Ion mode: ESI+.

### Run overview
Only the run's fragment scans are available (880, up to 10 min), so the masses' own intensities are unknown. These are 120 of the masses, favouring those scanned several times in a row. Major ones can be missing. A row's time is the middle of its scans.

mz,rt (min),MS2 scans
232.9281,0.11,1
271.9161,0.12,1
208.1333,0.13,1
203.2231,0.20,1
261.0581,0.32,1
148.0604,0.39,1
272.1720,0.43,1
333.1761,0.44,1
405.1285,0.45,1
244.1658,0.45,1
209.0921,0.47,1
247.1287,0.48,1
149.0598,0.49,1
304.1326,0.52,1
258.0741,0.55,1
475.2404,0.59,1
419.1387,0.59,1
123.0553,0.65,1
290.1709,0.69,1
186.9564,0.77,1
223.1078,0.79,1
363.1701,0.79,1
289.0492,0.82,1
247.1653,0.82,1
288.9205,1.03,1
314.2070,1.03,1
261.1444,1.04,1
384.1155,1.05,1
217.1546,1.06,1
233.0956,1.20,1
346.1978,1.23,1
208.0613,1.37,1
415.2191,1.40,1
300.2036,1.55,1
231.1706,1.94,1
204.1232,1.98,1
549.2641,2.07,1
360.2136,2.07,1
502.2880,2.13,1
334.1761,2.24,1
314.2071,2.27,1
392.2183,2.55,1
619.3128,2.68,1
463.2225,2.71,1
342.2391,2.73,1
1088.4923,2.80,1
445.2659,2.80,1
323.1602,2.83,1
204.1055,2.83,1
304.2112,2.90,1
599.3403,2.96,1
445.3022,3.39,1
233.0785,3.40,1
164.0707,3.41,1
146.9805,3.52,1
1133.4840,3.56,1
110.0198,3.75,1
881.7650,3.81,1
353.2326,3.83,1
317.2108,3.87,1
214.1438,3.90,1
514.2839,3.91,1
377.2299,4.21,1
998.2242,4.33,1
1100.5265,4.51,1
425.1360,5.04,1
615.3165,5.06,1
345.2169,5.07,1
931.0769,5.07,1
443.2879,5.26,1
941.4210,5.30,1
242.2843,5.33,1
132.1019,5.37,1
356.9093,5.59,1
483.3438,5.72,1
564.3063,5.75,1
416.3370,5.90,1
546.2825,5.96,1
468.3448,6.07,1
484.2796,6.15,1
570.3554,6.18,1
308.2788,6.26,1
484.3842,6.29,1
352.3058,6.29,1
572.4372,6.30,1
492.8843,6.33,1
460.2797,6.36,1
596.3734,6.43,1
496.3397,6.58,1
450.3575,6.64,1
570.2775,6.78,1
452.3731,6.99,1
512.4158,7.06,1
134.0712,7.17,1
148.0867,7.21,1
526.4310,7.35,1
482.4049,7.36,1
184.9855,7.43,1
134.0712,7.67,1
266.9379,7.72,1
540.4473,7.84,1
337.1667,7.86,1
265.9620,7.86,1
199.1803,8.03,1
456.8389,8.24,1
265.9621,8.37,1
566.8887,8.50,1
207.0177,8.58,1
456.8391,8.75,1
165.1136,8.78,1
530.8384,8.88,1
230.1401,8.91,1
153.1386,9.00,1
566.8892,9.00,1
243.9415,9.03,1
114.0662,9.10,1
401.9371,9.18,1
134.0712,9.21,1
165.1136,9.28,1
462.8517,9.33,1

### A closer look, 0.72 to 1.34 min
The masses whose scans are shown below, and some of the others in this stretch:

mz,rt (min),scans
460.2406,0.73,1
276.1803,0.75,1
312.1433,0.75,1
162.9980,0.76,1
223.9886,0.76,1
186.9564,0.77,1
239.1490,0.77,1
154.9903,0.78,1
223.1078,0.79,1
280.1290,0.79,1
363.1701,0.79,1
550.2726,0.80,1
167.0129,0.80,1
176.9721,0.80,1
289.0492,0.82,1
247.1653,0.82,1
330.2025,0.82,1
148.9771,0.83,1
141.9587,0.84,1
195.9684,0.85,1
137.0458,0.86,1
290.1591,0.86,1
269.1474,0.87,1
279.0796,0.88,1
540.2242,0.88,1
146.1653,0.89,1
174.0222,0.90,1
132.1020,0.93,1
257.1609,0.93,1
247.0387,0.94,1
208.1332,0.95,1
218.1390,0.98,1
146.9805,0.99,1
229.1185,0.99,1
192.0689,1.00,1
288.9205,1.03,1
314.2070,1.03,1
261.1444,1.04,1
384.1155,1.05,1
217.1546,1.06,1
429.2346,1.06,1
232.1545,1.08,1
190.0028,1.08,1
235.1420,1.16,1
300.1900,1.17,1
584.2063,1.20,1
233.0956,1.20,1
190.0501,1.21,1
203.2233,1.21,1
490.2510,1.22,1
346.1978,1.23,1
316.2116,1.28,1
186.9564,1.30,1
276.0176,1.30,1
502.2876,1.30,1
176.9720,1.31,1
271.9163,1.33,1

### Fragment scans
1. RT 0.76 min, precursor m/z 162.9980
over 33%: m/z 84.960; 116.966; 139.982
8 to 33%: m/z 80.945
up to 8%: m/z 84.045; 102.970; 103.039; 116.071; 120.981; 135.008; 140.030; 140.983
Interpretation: Likely inorganic or metal-containing ion. A better scan would help confirm this. Estimated probability 0.78.

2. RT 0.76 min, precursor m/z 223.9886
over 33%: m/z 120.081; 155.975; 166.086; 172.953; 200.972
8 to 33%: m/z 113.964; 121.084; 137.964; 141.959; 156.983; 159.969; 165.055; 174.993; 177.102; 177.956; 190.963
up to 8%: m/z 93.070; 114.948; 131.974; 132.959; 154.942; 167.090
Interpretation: Likely inorganic or metal-containing ion. Estimated probability 0.80.

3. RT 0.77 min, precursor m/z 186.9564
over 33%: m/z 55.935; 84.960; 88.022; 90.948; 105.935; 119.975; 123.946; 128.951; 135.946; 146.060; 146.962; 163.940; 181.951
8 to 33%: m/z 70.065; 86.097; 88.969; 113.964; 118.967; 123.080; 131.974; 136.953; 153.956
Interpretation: Likely inorganic or metal-containing ion. Estimated probability 0.80.

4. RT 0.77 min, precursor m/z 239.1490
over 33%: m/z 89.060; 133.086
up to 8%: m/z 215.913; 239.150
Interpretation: Likely pentaethylene glycol, OCCOCCOCCOCCOCCO (C10H22O6, [M+H]+). Estimated probability 0.71.
Structure candidates for C10H22O6 [M+H]+, most likely first:
pentaethylene glycol, OCCOCCOCCOCCOCCO (71%)
other (29%)
Peaks:
239.150 = C10H23O6+ (precursor)
133.086 = C6H13O3+ from *CCOCCOCCO
89.060 = C4H9O2+ from *CCOCCO

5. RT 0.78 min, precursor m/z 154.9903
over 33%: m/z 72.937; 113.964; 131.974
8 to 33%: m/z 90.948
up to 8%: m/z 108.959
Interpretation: Likely inorganic or metal-containing ion. Estimated probability 0.80.

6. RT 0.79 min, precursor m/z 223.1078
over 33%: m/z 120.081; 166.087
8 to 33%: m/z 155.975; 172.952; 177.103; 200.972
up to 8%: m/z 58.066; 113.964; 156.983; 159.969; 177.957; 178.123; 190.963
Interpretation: [M+H]+ of C11H14N2O3; probably Glycyl-phenylalanine, NCC(=O)NC(Cc1ccccc1)C(=O)O or a near isomer. Estimated probability 0.87.
Peaks:
177.103 = C10H13N2O+ (CH2O2 lost)
166.087 = C9H12NO2+ (C2H3NO lost)
120.081 = C8H10N+ (C3H5NO3 lost)
58.066 = C3H8N+ (C8H7NO3 lost)

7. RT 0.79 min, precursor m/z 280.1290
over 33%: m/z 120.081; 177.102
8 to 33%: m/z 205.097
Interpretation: [M+H]+ of C13H17N3O4; a weak lead is Gly-Phe-Gly, NCC(=O)NC(Cc1ccccc1)C(=O)NCC(=O)O or something close to it. Estimated probability 0.67. Class: Carboxylic acids and derivatives.
Peaks:
205.097 = C11H13N2O2+ (C2H5NO2 lost)
177.102 = C10H13N2O+ (C3H5NO3 lost)
120.081 = C8H10N+ (C5H8N2O4 lost)

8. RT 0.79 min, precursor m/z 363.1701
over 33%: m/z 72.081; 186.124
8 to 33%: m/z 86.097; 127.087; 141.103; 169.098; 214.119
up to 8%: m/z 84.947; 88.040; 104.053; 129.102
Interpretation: [M+H]+ of C14H26N4O5S; a weak lead is Asn-Val-Met, CSCCC(NC(=O)C(NC(=O)C(N)CC(N)=O)C(C)C)C(=O)O or something close to it. Estimated probability 0.60.
Peaks:
214.119 = C9H16N3O3+ (C5H11NO2S lost)
186.124 = C8H16N3O2+ (C6H11NO3S lost)
169.098 = C8H13N2O2+ (C6H14N2O3S lost)
141.103 = C7H13N2O+
129.102 = C6H13N2O+
127.087 = C6H11N2O+
104.053 = C4H10NS+
88.040 = C3H6NO2+
86.097 = C5H12N+
72.081 = C4H10N+

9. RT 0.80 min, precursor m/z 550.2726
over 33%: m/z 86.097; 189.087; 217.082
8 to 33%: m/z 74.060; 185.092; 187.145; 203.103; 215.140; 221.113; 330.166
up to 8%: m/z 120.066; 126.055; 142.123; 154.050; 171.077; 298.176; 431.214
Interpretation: Best ion formula, uncertain: C22H40N5O11+. A better scan would help confirm this. Estimated probability 0.69.
Peaks:
431.214 = C18H31N4O8+ (C4H9NO3 lost)
330.166 = C14H24N3O6+
298.176 = C14H24N3O4+
221.113 = C8H17N2O5+
217.082 = C8H13N2O5+
215.140 = C10H19N2O3+
203.103 = C8H15N2O4+
189.087 = C7H13N2O4+
187.145 = C9H19N2O2+
185.092 = C8H13N2O3+
171.077 = C7H11N2O3+
154.050 = C7H8NO3+
142.123 = C8H16NO+
126.055 = C6H8NO2+
120.066 = C4H10NO3+
86.097 = C5H12N+
74.060 = C3H8NO+

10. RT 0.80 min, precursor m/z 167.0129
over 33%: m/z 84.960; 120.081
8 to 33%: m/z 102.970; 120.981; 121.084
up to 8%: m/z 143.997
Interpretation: Probably not a sample metabolite as such: calcium adduct ion, CaC5H7N2O2+. Estimated probability 0.86.

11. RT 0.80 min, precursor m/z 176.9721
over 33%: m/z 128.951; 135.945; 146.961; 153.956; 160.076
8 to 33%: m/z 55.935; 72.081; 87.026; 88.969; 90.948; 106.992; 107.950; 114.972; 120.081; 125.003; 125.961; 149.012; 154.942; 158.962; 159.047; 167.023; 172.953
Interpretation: Probably not a sample metabolite as such: iron adduct ion, FeC3H7NO4+. A better scan would help confirm this. Estimated probability 0.92.

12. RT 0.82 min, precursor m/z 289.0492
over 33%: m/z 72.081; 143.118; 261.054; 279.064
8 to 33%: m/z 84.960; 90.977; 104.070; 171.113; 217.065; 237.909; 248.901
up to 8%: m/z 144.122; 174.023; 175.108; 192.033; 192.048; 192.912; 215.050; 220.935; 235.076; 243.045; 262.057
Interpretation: Precursor loses CO to 261.054. By mass alone: 104.070 C4H10NO2+, 72.081 C4H10N+. No formula scored well. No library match.

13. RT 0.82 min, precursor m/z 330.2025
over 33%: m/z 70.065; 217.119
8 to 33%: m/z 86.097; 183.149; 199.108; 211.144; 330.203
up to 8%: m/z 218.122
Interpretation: [M+H]+ of C15H27N3O5; a weak lead is Ile-Pro-Thr, CCC(C)C(N)C(=O)N1CCCC1C(=O)NC(C(=O)O)C(C)O or something close to it. Estimated probability 0.61.
Peaks:
330.203 = C15H28N3O5+ (precursor)
217.119 = C9H17N2O4+ (C6H11NO lost)
211.144 = C11H19N2O2+ (C4H9NO3 lost)
199.108 = C9H15N2O3+ (C6H13NO2 lost)
183.149 = C10H19N2O+ (C5H9NO4 lost)
86.097 = C5H12N+
70.065 = C4H8N+

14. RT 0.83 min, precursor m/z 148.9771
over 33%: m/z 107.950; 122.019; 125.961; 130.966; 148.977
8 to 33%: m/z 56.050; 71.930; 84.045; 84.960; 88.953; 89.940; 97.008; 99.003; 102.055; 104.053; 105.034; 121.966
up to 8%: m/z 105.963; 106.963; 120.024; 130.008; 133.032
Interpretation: Probably not a sample metabolite as such: iron adduct ion, FeC2H7NO3+. Estimated probability 0.97.

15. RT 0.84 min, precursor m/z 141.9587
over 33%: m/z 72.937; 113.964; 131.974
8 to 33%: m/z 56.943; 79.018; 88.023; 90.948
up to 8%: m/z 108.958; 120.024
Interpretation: Likely inorganic or metal-containing ion. Estimated probability 0.80.

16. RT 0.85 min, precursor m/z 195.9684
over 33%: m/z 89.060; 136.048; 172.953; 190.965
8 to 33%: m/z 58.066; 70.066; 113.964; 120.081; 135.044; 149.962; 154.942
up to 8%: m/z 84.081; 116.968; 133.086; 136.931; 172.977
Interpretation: Likely inorganic or metal-containing ion. Estimated probability 0.80.

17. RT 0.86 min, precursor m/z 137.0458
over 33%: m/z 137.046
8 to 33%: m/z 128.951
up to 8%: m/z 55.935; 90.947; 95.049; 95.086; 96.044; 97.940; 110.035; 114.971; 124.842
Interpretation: Best ion formula, uncertain: C5H5N4O+. A better scan would help confirm this.

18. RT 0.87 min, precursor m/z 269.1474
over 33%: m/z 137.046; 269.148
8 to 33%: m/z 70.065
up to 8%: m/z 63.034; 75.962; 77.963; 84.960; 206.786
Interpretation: Ion formula C11H22N2NaO4+; adduct and structure open. Another ion of the same compound would help confirm this.

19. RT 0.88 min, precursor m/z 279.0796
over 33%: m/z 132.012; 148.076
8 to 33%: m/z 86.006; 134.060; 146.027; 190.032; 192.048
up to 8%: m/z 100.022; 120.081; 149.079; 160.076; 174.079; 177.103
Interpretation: [M+H]+ of C13H14N2O3S; best candidate, uncertain: O=C(O)C1CSC(Cc2c[nH]c3ccc(O)cc23)N1. Estimated probability 0.70.
Structure candidates for C13H14N2O3S [M+H]+, most likely first:
O=C(O)C1CSC(Cc2c[nH]c3ccc(O)cc23)N1 (70%)
other (30%)
Peaks:
192.048 = C10H10NOS+ (C3H5NO2 lost)
190.032 = C10H8NOS+ (C3H7NO2 lost)
177.103 = C10H13N2O+ (C3H2O2S lost)
160.076 = C10H10NO+ (C3H5NO2S lost)
148.076 = C9H10NO+ (C4H5NO2S lost)
146.027 = C5H8NO2S+ (C8H7NO lost)
134.060 = C8H8NO+ (C5H7NO2S lost)
132.012 = C4H6NO2S+ (C9H9NO lost)
120.081 = C8H10N+ (C5H5NO3S lost)
100.022 = C4H6NS+ (C9H9NO3 lost)
86.006 = C3H4NS+ (C10H11NO3 lost)

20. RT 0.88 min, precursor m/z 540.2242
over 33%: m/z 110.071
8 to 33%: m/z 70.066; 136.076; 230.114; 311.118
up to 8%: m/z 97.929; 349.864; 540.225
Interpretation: By mass alone: 136.076 C8H10NO+, 110.071 C5H8N3+, 70.066 C4H8N+. Often a marker: 136.076 (tyrosine immonium), 110.071 (histidine immonium), 70.066 (proline immonium); isomers are possible. Tentative formulas, best first: C30H30N5O5+, score 0.09. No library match.

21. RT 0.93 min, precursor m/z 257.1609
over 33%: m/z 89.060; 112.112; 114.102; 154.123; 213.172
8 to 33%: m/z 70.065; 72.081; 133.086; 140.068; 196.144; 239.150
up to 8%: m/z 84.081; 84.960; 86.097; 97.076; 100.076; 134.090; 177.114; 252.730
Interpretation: Likely formula C11H20N4O3 ([M+H]+, ion C11H21N4O3+). Estimated probability 0.73.
Peaks:
239.150 = C11H19N4O2+ (H2O lost)
213.172 = C10H21N4O+ (CO2 lost)
196.144 = C10H18N3O+ (CH3NO2 lost)
154.123 = C9H16NO+ (C2H5N3O2 lost)
114.102 = C5H12N3+ (C6H9NO3 lost)
112.112 = C7H14N+ (C4H7N3O3 lost)
100.076 = C5H10NO+ (C6H11N3O2 lost)
97.076 = C5H9N2+ (C6H12N2O3 lost)
86.097 = C5H12N+ (C6H9N3O3 lost)
84.081 = C5H10N+ (C6H11N3O3 lost)
72.081 = C4H10N+ (C7H11N3O3 lost)
70.065 = C4H8N+ (C7H13N3O3 lost)

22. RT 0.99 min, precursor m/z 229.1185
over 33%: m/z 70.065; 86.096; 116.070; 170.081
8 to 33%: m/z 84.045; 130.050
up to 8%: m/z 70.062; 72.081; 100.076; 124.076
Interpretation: Likely formula C10H16N2O4 ([M+H]+, ion C10H17N2O4+). Estimated probability 0.84.
Peaks:
170.081 = C8H12NO3+ (C2H5NO lost)
130.050 = C5H8NO3+ (C5H9NO lost)
124.076 = C7H10NO+ (C3H7NO3 lost)
116.070 = C5H10NO2+ (C5H7NO2 lost)
100.076 = C5H10NO+ (C5H7NO3 lost)
86.096 = C5H12N+ (C5H5NO4 lost)
84.045 = C4H6NO+ (C6H11NO3 lost)
72.081 = C4H10N+ (C6H7NO4 lost)
70.065 = C4H8N+ (C6H9NO4 lost)

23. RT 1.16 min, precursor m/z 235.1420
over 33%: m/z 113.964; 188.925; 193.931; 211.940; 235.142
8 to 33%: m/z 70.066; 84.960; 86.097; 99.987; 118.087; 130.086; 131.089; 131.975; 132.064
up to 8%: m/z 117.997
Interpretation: By mass alone: 130.086 C6H12NO2+, 118.087 C5H12NO2+, 86.097 C5H12N+, 70.066 C4H8N+. Often a marker: 86.097 (leucine or isoleucine immonium), 70.066 (proline immonium); isomers are possible. No formula scored well. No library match.

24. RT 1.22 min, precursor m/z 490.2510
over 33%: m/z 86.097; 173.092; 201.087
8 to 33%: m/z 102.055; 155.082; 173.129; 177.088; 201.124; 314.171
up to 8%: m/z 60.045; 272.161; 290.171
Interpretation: Likely formula C20H35N5O9 ([M+H]+, ion C20H36N5O9+). Estimated probability 0.98.
Peaks:
314.171 = C14H24N3O5+ (C6H12N2O4 lost)
290.171 = C12H24N3O5+
272.161 = C12H22N3O4+
201.124 = C9H17N2O3+
201.087 = C8H13N2O4+
177.088 = C6H13N2O4+
173.129 = C8H17N2O2+
173.092 = C7H13N2O3+
155.082 = C7H11N2O2+
102.055 = C4H8NO2+
86.097 = C5H12N+
60.045 = C2H6NO+

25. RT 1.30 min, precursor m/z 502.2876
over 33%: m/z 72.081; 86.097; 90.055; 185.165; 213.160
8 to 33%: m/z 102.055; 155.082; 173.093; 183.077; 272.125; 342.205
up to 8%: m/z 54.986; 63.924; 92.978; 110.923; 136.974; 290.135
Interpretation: Likely formula C22H39N5O8 ([M+H]+, ion C22H40N5O8+). Estimated probability 0.91. Class: Polypeptides.
Peaks:
290.135 = C11H20N3O6+
272.125 = C11H18N3O5+
213.160 = C11H21N2O2+
185.165 = C10H21N2O+
183.077 = C8H11N2O3+
173.093 = C7H13N2O3+
155.082 = C7H11N2O2+
102.055 = C4H8NO2+
90.055 = C3H8NO2+
86.097 = C5H12N+
72.081 = C4H10N+

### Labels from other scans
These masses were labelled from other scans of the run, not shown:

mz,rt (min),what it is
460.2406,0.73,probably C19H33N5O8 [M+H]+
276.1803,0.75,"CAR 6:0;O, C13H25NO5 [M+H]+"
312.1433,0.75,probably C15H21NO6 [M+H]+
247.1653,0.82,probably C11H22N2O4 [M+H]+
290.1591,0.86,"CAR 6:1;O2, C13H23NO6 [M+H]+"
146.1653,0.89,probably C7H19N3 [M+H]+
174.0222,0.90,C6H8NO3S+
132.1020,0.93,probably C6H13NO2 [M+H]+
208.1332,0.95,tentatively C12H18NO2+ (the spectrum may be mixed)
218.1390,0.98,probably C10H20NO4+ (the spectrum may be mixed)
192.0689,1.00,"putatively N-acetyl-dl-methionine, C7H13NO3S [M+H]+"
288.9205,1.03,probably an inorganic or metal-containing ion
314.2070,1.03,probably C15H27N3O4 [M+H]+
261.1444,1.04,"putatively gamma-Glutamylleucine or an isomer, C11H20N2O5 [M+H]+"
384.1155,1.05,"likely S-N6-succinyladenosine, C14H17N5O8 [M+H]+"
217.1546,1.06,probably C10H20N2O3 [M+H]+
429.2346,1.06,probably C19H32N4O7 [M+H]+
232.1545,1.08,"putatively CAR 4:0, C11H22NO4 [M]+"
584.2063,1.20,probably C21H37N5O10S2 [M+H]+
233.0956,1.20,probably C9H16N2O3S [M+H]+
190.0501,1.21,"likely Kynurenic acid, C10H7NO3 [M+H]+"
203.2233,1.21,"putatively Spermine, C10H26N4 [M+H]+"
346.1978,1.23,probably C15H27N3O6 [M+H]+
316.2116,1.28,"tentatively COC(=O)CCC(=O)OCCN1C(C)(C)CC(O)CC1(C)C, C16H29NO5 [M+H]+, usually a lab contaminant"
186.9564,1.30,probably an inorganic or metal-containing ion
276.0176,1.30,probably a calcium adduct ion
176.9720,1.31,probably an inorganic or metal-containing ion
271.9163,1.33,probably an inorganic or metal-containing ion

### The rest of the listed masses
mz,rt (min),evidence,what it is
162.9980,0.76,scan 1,probably an inorganic or metal-containing ion
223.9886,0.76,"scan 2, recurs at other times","probably an inorganic or metal-containing ion (perhaps background, or a peak's tail)"
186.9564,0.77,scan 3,probably an inorganic or metal-containing ion
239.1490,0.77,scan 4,"likely pentaethylene glycol, C10H22O6 [M+H]+, usually a lab contaminant"
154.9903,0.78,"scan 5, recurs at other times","probably an inorganic or metal-containing ion (perhaps background, or a peak's tail)"
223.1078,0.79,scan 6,"likely Glycyl-phenylalanine or an isomer, C11H14N2O3 [M+H]+"
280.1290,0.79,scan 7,"tentatively Gly-Phe-Gly or an isomer, C13H17N3O4 [M+H]+"
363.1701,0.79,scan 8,"tentatively Asn-Val-Met or an isomer, C14H26N4O5S [M+H]+"
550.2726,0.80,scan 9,tentatively C22H40N5O11+
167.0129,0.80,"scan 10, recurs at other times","probably a calcium adduct ion (perhaps background, or a peak's tail)"
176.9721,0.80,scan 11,probably an iron adduct ion
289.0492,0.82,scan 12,unlabelled
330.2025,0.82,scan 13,"tentatively Ile-Pro-Thr or an isomer, C15H27N3O5 [M+H]+"
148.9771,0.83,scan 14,probably an iron adduct ion
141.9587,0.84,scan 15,probably an inorganic or metal-containing ion
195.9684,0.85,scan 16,probably an inorganic or metal-containing ion
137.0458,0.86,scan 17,tentatively C5H5N4O+
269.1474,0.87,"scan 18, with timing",probably [M+Na]+ of the molecule that gives 247.1653 (C11H22N2O4)
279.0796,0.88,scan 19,"tentatively O=C(O)C1CSC(Cc2c[nH]c3ccc(O)cc23)N1, C13H14N2O3S [M+H]+"
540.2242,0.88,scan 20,unlabelled
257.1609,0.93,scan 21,probably C11H20N4O3 [M+H]+
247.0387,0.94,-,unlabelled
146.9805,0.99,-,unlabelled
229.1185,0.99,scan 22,probably C10H16N2O4 [M+H]+
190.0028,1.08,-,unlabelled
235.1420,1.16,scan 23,unlabelled
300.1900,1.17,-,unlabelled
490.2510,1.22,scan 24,probably C20H35N5O9 [M+H]+
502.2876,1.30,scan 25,probably C22H39N5O8 [M+H]+

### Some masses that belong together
- At 0.82 min, 2 masses probably come from one molecule, C11H22N2O4: 247.1653 [M+H]+ and 269.1474 [M+Na]+.